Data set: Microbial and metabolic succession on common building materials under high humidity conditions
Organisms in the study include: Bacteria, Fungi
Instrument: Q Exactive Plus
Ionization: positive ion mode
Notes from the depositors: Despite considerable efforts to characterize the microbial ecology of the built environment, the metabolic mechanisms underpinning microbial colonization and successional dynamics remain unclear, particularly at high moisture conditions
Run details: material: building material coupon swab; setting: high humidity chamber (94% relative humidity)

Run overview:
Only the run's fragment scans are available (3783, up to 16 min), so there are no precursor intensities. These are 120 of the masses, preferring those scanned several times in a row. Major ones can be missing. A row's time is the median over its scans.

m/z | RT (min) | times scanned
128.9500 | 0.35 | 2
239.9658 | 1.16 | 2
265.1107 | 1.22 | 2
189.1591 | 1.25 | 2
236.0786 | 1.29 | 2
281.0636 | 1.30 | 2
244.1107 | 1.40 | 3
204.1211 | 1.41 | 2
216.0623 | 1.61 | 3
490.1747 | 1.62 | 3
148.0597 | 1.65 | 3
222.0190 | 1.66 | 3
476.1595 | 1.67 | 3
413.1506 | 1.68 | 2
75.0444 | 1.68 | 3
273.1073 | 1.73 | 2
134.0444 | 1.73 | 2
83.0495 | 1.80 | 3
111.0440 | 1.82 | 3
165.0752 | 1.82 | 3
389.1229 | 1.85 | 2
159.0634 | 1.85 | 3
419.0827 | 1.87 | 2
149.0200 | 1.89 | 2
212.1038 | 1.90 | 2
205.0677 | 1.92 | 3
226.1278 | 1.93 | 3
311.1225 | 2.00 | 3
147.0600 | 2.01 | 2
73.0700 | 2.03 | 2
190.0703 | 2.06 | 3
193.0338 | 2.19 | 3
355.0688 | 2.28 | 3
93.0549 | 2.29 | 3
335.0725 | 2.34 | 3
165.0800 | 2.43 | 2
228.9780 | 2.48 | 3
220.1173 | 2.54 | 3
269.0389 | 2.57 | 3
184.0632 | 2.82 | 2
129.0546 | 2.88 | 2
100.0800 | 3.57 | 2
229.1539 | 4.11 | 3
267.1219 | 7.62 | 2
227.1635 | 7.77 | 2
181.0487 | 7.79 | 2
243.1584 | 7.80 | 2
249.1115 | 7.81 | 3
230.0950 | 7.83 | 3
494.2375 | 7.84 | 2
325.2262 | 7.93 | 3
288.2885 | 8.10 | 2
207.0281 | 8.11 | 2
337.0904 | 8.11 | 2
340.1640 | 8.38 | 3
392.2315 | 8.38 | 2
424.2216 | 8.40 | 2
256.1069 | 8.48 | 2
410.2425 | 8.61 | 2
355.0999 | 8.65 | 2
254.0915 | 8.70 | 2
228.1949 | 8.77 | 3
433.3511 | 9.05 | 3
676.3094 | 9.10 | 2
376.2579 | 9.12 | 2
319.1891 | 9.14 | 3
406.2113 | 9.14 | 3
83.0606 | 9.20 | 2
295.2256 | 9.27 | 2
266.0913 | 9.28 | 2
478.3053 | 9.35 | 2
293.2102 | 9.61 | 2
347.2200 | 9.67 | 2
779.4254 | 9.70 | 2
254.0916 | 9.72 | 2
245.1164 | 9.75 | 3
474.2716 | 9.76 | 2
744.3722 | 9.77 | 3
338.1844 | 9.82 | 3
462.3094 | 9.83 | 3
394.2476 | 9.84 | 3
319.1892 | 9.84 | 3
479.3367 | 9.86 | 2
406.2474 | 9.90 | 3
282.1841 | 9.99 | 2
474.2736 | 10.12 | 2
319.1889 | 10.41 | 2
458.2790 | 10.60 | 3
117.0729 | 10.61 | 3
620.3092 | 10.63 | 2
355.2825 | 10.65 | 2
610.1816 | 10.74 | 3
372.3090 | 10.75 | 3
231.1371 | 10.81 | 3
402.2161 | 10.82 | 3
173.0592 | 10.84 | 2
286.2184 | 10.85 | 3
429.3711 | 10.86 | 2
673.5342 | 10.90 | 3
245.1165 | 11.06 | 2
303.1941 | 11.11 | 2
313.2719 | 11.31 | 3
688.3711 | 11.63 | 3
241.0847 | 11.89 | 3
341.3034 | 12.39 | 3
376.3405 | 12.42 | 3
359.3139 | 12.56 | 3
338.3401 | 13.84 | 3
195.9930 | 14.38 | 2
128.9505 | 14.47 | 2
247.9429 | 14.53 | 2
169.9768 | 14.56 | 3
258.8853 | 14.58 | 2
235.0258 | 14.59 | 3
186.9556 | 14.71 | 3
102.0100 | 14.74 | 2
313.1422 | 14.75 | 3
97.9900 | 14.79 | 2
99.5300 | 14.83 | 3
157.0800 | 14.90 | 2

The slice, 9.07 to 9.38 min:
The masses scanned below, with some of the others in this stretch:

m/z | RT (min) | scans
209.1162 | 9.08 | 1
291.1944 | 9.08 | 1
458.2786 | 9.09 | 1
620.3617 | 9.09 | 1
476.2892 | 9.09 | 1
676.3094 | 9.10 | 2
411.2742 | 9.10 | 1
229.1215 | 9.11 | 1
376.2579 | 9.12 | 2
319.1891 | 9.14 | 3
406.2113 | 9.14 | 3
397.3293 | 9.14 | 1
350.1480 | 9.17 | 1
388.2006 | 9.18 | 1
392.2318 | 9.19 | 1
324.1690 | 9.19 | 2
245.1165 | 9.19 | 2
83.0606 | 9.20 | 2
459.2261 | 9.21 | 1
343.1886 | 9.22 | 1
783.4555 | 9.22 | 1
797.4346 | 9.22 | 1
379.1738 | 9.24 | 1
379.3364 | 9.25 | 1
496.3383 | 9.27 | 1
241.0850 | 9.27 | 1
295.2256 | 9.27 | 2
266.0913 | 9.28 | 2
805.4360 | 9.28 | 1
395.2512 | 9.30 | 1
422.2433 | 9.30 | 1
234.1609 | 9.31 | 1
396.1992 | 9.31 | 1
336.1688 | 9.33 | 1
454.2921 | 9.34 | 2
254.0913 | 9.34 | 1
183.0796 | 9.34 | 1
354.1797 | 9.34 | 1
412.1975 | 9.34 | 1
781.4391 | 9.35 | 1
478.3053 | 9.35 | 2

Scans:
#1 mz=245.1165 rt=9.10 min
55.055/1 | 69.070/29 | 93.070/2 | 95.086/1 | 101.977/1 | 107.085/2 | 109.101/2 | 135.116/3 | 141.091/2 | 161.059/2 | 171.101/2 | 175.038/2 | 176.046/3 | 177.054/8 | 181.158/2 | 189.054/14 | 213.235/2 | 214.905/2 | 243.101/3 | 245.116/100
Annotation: The ion is C15H17O3+.
Peaks: 245.116 C15H17O3+ precursor | 189.054 C11H9O3+ loss of C4H8 | 177.054 C10H9O3+ loss of C5H8 | 175.038 C10H7O3+ loss of C5H10 | 161.059 C10H9O2+ loss of C5H8O | 141.091 C8H13O2+ loss of C7H4O | 109.101 C8H13+ loss of C7H4O3 | 107.085 C8H11+ loss of C7H6O3 | 95.086 C7H11+ loss of C8H6O3 | 93.070 C7H9+ loss of C8H8O3 | 69.070 C5H9+ loss of C10H8O3 | 55.055 C4H7+ loss of C11H10O3

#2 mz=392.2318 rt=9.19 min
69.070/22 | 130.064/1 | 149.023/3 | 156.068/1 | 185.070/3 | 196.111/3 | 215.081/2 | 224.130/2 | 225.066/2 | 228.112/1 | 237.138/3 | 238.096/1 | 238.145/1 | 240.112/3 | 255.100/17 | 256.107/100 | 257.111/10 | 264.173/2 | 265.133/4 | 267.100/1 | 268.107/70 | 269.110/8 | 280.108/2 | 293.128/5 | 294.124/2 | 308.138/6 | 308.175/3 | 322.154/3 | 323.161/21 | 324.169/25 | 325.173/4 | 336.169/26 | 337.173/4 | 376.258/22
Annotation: Likely formula C24H29N3O2 ([M+H]+, ion C24H30N3O2+).
Peaks: 336.169 C20H22N3O2+ loss of C4H8 | 324.169 C19H22N3O2+ loss of C5H8 | 323.161 C19H21N3O2+• | 308.138 C18H18N3O2+ loss of C6H12 | 293.128 C18H17N2O2+ loss of C6H13N | 268.107 C15H14N3O2+ loss of C9H16 | 256.107 C14H14N3O2+ loss of C10H16 | 255.100 C14H13N3O2+• | 69.070 C5H9+
Chance of each structure for C24H29N3O2 [M+H]+: isoechinulin A, C=CC(C)(C)c1[nH]c2ccc(CC=C(C)C)cc2c1C=C1NC(=O)C(C)NC1=O: 0.10 | Neoechinulin D, C=CC(C)(C)c1[nH]c2cc(CC=C(C)C)ccc2c1C=C1N=C(O)C(C)N=C1O: 0.04 | none of these: 0.86

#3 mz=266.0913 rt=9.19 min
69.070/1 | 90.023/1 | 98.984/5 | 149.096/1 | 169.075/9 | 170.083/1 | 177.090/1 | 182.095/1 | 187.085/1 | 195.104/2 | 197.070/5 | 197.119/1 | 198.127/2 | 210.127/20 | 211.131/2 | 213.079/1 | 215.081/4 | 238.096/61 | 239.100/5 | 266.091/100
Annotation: The ion is C15H12N3O2+. Possibly formed in the source.
Peaks: 266.091 C15H12N3O2+ precursor | 238.096 C14H12N3O+ loss of CO | 197.070 C12H9N2O+ loss of C3H3NO | 169.075 C11H9N2+ loss of C4H3NO2

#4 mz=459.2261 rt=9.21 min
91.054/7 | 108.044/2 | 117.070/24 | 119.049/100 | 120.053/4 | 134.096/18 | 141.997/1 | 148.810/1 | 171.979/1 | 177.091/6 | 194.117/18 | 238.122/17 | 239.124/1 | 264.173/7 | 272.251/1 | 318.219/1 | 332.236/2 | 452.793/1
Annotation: Likely formula C28H30N2O4 ([M+H]+, ion C28H31N2O4+). Class: Carboxylic acids and derivatives.
Peaks: 264.173 C19H22N+ loss of C9H9NO4 | 238.122 C16H16NO+ | 194.117 C11H16NO2+ | 177.091 C11H13O2+ | 134.096 C9H12N+ | 119.049 C8H7O+ | 117.070 C9H9+ | 91.054 C7H7+
Chance of each structure for C28H30N2O4 [M+H]+: CC(=O)OCC(Cc1ccccc1)NC(=O)C(Cc1ccccc1)NC(=O)c1ccc(C)cc1 (in silico): 0.17 | none of these: 0.83

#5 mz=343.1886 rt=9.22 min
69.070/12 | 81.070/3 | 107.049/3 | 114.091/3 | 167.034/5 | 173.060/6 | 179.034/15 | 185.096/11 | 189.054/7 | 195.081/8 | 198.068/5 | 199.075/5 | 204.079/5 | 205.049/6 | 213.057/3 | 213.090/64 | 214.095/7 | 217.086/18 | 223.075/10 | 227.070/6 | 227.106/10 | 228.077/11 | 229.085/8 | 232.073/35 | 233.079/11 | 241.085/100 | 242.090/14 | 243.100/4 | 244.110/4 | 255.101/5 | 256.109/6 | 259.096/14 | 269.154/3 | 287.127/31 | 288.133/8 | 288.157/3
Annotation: Likely formula C21H26O4 ([M+H]+, ion C21H27O4+).
Peaks: 287.127 C17H19O4+ loss of C4H8 | 259.096 C15H15O4+ loss of C6H12 | 255.101 C16H15O3+ loss of C5H12O | 243.100 C15H15O3+ loss of C6H12O | 241.085 C15H13O3+ loss of C6H14O | 233.079 C13H13O4+ loss of C8H14 | 232.073 C13H12O4+• | 229.085 C14H13O3+ loss of C7H14O | 228.077 C14H12O3+• | 227.106 C15H15O2+ loss of C6H12O2 | 227.070 C14H11O3+ loss of C7H16O | 217.086 C13H13O3+ loss of C8H14O | 213.090 C14H13O2+ loss of C7H14O2 | 205.049 C11H9O4+ loss of C10H18 | 199.075 C13H11O2+ loss of C8H16O2 | 195.081 C14H11O+ loss of C7H16O3 | 189.054 C11H9O3+ loss of C10H18O | 185.096 C13H13O+ loss of C8H14O3 | 179.034 C9H7O4+ loss of C12H20 | 173.060 C11H9O2+ loss of C10H18O2 | 167.034 C8H7O4+ loss of C13H20 | 69.070 C5H9+

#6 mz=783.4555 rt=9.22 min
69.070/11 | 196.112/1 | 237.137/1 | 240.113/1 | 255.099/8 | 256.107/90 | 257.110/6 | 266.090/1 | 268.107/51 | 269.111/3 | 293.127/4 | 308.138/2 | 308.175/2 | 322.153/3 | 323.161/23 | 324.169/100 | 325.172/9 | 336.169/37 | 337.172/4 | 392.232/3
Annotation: Comes out with scan 2, and together they fit one molecule, C24H29N3O2, as [M+H]+ there and [2M+H]+ here. That would make the ion C48H59N6O4+.
Peaks: 323.161 C17H19N6O+ | 293.127 C18H17N2O2+ | 268.107 C15H14N3O2+ | 256.107 C14H14N3O2+ | 255.099 C12H11N6O+ | 69.070 C5H9+
Chance of each structure for C24H29N3O2 [2M+H]+: Neoechinulin D, C=CC(C)(C)c1[nH]c2cc(CC=C(C)C)ccc2c1C=C1N=C(O)C(C)N=C1O: 0.18 | isoechinulin A, C=CC(C)(C)c1[nH]c2ccc(CC=C(C)C)cc2c1C=C1NC(=O)C(C)NC1=O: 0.14 | variecolorin G, C=CC(C)(C)c1[nH]c2c(CC=C(C)C)cccc2c1C=C1N=C(O)C(C)N=C1O: 0.03 | none of these: 0.65

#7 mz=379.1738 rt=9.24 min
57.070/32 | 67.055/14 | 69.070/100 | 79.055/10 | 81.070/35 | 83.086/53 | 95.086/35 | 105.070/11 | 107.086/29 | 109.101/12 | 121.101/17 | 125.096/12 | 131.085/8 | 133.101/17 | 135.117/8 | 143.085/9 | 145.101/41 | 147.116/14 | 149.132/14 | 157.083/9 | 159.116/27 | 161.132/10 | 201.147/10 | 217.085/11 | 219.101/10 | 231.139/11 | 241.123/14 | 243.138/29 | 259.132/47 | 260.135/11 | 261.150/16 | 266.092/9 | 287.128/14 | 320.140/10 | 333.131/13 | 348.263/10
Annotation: Likely formula C20H26O7 ([M+H]+, ion C20H27O7+).
Peaks: 333.131 C18H21O6+ loss of C2H6O | 287.128 C17H19O4+ loss of C3H8O3 | 261.150 C16H21O3+ loss of C4H6O4 | 259.132 C16H19O3+ loss of C4H8O4 | 243.138 C16H19O2+ loss of C4H8O5 | 241.123 C16H17O2+ loss of C4H10O5 | 219.101 C13H15O3+ loss of C7H12O4 | 217.085 C13H13O3+ loss of C7H14O4 | 201.147 C11H21O3+ loss of C9H6O4 | 161.132 C12H17+ | 149.132 C11H17+ | 147.116 C11H15+ | 145.101 C11H13+ | 143.085 C11H11+ | 135.117 C10H15+ | 133.101 C10H13+ | 131.085 C10H11+ | 125.096 C8H13O+ | 121.101 C9H13+ | 109.101 C8H13+ | 107.086 C8H11+ | 105.070 C8H9+ | 95.086 C7H11+ | 83.086 C6H11+ | 81.070 C6H9+ | 79.055 C6H7+ | 69.070 C5H9+ | 67.055 C5H7+ | 57.070 C4H9+

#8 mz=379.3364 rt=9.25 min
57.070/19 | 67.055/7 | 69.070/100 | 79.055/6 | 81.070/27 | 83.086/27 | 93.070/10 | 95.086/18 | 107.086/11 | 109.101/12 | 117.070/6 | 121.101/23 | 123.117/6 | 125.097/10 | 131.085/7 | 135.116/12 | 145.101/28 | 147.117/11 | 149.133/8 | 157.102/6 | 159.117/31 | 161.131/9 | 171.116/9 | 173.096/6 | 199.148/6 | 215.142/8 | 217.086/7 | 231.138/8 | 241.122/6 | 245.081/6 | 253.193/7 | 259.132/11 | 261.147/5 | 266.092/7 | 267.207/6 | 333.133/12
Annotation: The ion is C28H43+.
Peaks: 253.193 C19H25+ loss of C9H18 | 199.148 C15H19+ loss of C13H24 | 171.116 C13H15+ | 159.117 C12H15+ | 157.102 C12H13+ | 149.133 C11H17+ | 147.117 C11H15+ | 145.101 C11H13+ | 135.116 C10H15+ | 131.085 C10H11+ | 123.117 C9H15+ | 121.101 C9H13+ | 117.070 C9H9+ | 109.101 C8H13+ | 107.086 C8H11+ | 95.086 C7H11+ | 93.070 C7H9+ | 83.086 C6H11+ | 81.070 C6H9+ | 79.055 C6H7+ | 69.070 C5H9+ | 67.055 C5H7+ | 57.070 C4H9+
Chance of each structure: Ergosterol, CC(C)C(C)C=CC(C)C1CCC2C3=CC=C4CC(O)CCC4(C)C3CCC21C as [M+H-H2O]+: 0.26 | CC(C)C(C)C=CC(C)C1CCC2C3C(O)C=C4CC(O)CCC4(C)C3CCC12C as [M+H-2H2O]+: 0.08 | CC1=C(C=CC2=CCCC3(C)C2CCC3C(C)C=CC(C)C(C)C)CC(O)CC1 as [M+H-H2O]+: 0.04 | ergosta-7,22-diene-3beta,6beta-diol, CC(C)C(C)C=CC(C)C1CCC2C3=CC(O)C4CC(O)CCC4(C)C3CCC21C as [M+H-2H2O]+: 0.03 | none of these: 0.59

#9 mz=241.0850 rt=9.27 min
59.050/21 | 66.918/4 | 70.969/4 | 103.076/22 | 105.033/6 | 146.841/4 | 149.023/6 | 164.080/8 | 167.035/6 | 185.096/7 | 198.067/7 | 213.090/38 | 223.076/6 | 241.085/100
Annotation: The ion is C15H13O3+.
Peaks: 241.085 C15H13O3+ precursor | 223.076 C15H11O2+ loss of H2O | 213.090 C14H13O2+ loss of CO | 198.067 C13H10O2+• | 185.096 C13H13O+ loss of C2O2 | 149.023 C8H5O3+ loss of C7H8 | 105.033 C7H5O+ loss of C8H8O2 | 59.050 C3H7O+ loss of C12H6O2

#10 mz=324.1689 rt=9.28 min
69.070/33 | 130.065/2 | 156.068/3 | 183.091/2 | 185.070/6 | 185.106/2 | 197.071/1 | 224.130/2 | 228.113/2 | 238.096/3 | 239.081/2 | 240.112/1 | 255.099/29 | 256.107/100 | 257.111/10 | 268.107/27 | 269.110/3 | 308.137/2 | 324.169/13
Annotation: Neutral formula C19H21N3O2 ([M+H]+); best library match neoechinulin A, SMILES C=CC(C)(C)c1[nH]c2ccccc2c1C=C1NC(=O)C(C)NC1=O. The spectrum does not separate it from C=CC(C)(C)c1[nH]c2ccccc2c1Cc1[nH]c(=O)c(C)nc1O.
Peaks: 324.169 C19H22N3O2+ precursor | 268.107 C15H14N3O2+ loss of C4H8 | 256.107 C14H14N3O2+ loss of C5H8 | 255.099 C14H13N3O2+• | 240.112 C14H14N3O+ loss of C5H8O | 239.081 C14H11N2O2+ loss of C5H11N | 238.096 C14H12N3O+ loss of C5H10O | 228.113 C13H14N3O+ loss of C6H8O | 197.071 C12H9N2O+ loss of C7H13NO | 185.106 C12H13N2+ loss of C7H9NO2 | 185.070 C11H9N2O+ loss of C8H13NO | 183.091 C12H11N2+ loss of C7H11NO2 | 130.065 C9H8N+ loss of C10H14N2O2 | 69.070 C5H9+

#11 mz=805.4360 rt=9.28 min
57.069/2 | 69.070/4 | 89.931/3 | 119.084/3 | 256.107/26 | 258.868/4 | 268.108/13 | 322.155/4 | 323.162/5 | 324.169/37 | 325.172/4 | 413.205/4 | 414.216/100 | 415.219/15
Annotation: Ion formula probably C48H58N6NaO4+. Another ion of the same compound would help confirm this.

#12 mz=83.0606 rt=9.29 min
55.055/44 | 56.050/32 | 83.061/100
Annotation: Likely formula C4H6N2 ([M+H]+, ion C4H7N2+).

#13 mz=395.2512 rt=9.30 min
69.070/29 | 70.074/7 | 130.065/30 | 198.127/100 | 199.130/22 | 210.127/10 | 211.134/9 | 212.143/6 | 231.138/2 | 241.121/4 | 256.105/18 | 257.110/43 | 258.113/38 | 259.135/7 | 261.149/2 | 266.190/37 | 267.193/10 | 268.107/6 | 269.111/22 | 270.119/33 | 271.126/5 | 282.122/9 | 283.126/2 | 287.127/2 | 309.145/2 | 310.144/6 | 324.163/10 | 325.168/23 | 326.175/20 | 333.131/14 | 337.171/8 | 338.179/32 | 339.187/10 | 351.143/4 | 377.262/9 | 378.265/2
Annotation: Possibly a dimer of the ion at 198.127. Fragments with one fitting formula: 130.065 C9H8N+, 69.070 C5H9+. Possible markers: 130.065 (indole methylene). Formula: undetermined. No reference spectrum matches.

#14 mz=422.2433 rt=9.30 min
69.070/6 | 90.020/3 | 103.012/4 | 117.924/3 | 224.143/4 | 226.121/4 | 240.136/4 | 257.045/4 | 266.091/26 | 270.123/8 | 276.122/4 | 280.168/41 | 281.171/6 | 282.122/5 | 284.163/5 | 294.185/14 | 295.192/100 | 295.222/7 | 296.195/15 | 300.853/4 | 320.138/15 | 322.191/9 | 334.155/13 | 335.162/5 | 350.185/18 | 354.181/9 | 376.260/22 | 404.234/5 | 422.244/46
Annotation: The ion is C25H32N3O3+. Possibly formed in the source.
Peaks: 422.244 C25H32N3O3+ precursor | 404.234 C25H30N3O2+ loss of H2O | 354.181 C20H24N3O3+ loss of C5H8 | 350.185 C21H24N3O2+ loss of C4H8O | 334.155 C20H20N3O2+ loss of C5H12O | 322.191 C20H24N3O+ loss of C5H8O2 | 320.138 C19H18N3O2+ loss of C6H14O | 295.192 C20H25NO+• | 294.185 C20H24NO+ loss of C5H8N2O2 | 284.163 C18H22NO2+ loss of C7H10N2O | 282.122 C16H16N3O2+ loss of C9H16O | 280.168 C19H22NO+ loss of C6H10N2O2 | 270.123 C15H16N3O2+ loss of C10H16O | 266.091 C15H12N3O2+ loss of C10H20O | 224.143 C16H18N+ loss of C9H14N2O3 | 69.070 C5H9+

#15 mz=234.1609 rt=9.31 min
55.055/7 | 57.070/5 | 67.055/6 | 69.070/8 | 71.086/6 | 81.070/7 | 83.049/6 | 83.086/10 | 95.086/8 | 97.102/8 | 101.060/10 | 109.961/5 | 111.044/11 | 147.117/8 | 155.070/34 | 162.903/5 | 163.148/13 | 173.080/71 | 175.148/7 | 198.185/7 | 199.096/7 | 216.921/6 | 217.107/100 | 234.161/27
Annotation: Fragments with one fitting formula: 163.148 C12H19+, 147.117 C11H15+, 97.102 C7H13+, 95.086 C7H11+, 83.086 C6H11+, 83.049 C5H7O+, 81.070 C6H9+, 71.086 C5H11+, 69.070 C5H9+, 67.055 C5H7+, 57.070 C4H9+, 55.055 C4H7+. Formula: undetermined. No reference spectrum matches.

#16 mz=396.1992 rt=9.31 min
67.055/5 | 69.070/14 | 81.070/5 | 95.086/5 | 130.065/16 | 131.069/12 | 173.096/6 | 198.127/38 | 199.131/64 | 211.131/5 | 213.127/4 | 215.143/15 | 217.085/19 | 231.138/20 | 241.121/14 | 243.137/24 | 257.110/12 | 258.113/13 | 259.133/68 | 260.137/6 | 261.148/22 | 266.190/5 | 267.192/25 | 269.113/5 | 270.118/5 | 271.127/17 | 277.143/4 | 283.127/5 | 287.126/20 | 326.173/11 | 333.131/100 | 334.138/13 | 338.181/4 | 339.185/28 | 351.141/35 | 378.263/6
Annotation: Comes out with scan 7, and the two masses fit one molecule, C20H26O7, as [M+H]+ there and [M+NH4]+ here. The ion is then C20H30NO7+.
Peaks: 333.131 C18H21O6+ | 277.143 C16H21O4+ loss of C4H9NO3 | 266.190 C19H24N+ | 261.148 C16H21O3+ loss of C4H9NO4 | 259.133 C16H19O3+ loss of C4H11NO4 | 243.137 C16H19O2+ loss of C4H11NO5 | 231.138 C15H19O2+ loss of C5H11NO5 | 217.085 C13H13O3+ loss of C7H17NO4 | 215.143 C15H19O+ loss of C5H11NO6 | 198.127 C14H16N+ loss of C6H14O7 | 173.096 C12H13O+ | 95.086 C7H11+ | 81.070 C6H9+ | 69.070 C5H9+ | 67.055 C5H7+

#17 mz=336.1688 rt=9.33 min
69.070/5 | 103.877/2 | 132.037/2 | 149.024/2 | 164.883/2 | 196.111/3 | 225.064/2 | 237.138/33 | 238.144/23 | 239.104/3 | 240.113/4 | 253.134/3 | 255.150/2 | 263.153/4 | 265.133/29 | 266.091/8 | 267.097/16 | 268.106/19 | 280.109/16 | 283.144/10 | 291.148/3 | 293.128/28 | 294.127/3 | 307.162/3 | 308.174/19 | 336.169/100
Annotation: Likely formula C20H21N3O2 ([M+H]+, ion C20H22N3O2+).
Peaks: 336.169 C20H22N3O2+ precursor | 308.174 C19H22N3O+ loss of CO | 293.128 C18H17N2O2+ loss of C2H5N | 291.148 C19H19N2O+ loss of CH3NO | 283.144 C17H19N2O2+ loss of C3H3N | 280.109 C16H14N3O2+ loss of C4H8 | 266.091 C15H12N3O2+ loss of C5H10 | 265.133 C17H17N2O+ loss of C3H5NO | 263.153 C18H19N2+ loss of C2H3NO2 | 255.150 C16H19N2O+ loss of C4H3NO | 253.134 C16H17N2O+ loss of C4H5NO | 240.113 C14H14N3O+ loss of C6H8O | 237.138 C16H17N2+ loss of C4H5NO2 | 69.070 C5H9+
Chance of each structure for C20H21N3O2 [M+H]+: C=CC(C)(C)c1[nH]c2ccccc2c1C=c1[nH]c(=O)c(=CC)[nH]c1=O: 0.21 | none of these: 0.79

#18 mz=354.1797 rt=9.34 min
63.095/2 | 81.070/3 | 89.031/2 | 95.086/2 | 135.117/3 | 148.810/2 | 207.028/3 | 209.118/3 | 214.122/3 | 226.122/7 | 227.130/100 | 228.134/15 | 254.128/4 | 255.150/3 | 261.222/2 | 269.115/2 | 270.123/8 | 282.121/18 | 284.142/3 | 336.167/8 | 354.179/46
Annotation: Ion formula probably C20H24N3O3+.
Peaks: 354.179 C20H24N3O3+ precursor | 270.123 C15H16N3O2+ loss of C5H8O | 254.128 C15H16N3O+ loss of C5H8O2 | 227.130 C15H17NO+• | 226.122 C15H16NO+ loss of C5H8N2O2

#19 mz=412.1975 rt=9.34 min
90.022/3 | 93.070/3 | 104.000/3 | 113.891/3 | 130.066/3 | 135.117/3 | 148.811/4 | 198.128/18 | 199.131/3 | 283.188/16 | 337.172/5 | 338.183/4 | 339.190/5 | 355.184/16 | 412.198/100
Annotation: The ion is C24H27N3NaO2+. Another ion of the same compound would help confirm this.

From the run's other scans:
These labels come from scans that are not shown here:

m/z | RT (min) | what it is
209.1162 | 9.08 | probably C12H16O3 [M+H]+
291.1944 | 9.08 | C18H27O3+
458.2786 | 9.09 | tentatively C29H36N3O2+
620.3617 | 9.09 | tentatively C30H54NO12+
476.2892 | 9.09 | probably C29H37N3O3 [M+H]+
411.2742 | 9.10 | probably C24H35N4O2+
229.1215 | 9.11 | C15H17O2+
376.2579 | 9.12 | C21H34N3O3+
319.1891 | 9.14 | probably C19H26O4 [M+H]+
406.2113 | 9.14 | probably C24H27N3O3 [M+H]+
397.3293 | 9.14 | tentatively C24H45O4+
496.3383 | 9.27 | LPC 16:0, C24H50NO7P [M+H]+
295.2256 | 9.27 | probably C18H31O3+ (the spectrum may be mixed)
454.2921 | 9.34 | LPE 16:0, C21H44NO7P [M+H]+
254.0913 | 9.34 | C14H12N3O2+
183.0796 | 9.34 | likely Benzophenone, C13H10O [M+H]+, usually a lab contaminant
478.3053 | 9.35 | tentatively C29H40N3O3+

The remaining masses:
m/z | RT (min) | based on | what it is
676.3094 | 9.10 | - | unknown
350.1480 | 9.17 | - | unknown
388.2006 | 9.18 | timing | probably [M+H-H2O]+ of the molecule that gives 406.2113 (C24H27N3O3)
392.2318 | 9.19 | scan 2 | probably C24H29N3O2 [M+H]+
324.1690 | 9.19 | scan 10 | putatively neoechinulin A or an isomer, C19H21N3O2 [M+H]+
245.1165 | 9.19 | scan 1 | C15H17O3+
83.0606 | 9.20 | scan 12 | probably C4H6N2 [M+H]+
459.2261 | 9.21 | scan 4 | probably C28H30N2O4 [M+H]+
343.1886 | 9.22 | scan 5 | probably C21H26O4 [M+H]+
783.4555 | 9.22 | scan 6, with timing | probably [2M+H]+ of the molecule that gives 392.2318 (C24H29N3O2)
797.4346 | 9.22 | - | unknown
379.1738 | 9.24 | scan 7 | probably C20H26O7 [M+H]+
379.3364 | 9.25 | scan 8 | C28H43+
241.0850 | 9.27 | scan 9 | C15H13O3+
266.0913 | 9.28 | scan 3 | C15H12N3O2+
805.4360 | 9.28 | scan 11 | tentatively C48H58N6NaO4+
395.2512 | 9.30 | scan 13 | unknown
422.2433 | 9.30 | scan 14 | C25H32N3O3+
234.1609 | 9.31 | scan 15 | unknown
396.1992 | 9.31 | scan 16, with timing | probably [M+NH4]+ of the molecule that gives 379.1738 (C20H26O7)
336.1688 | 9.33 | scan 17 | probably C20H21N3O2 [M+H]+
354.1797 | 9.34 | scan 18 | tentatively C20H24N3O3+
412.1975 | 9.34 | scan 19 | probably C24H27N3NaO2+
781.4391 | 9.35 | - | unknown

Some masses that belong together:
- At 9.14 min, 2 masses probably come from one molecule, C24H27N3O3: 406.2113 [M+H]+ and 388.2006 [M+H-H2O]+.
- At 9.19 min, 2 masses probably come from one molecule, C24H29N3O2: 392.2318 [M+H]+ and 783.4555 [2M+H]+.
- At 9.24 min, 2 masses probably come from one molecule, C20H26O7: 379.1738 [M+H]+ and 396.1992 [M+NH4]+.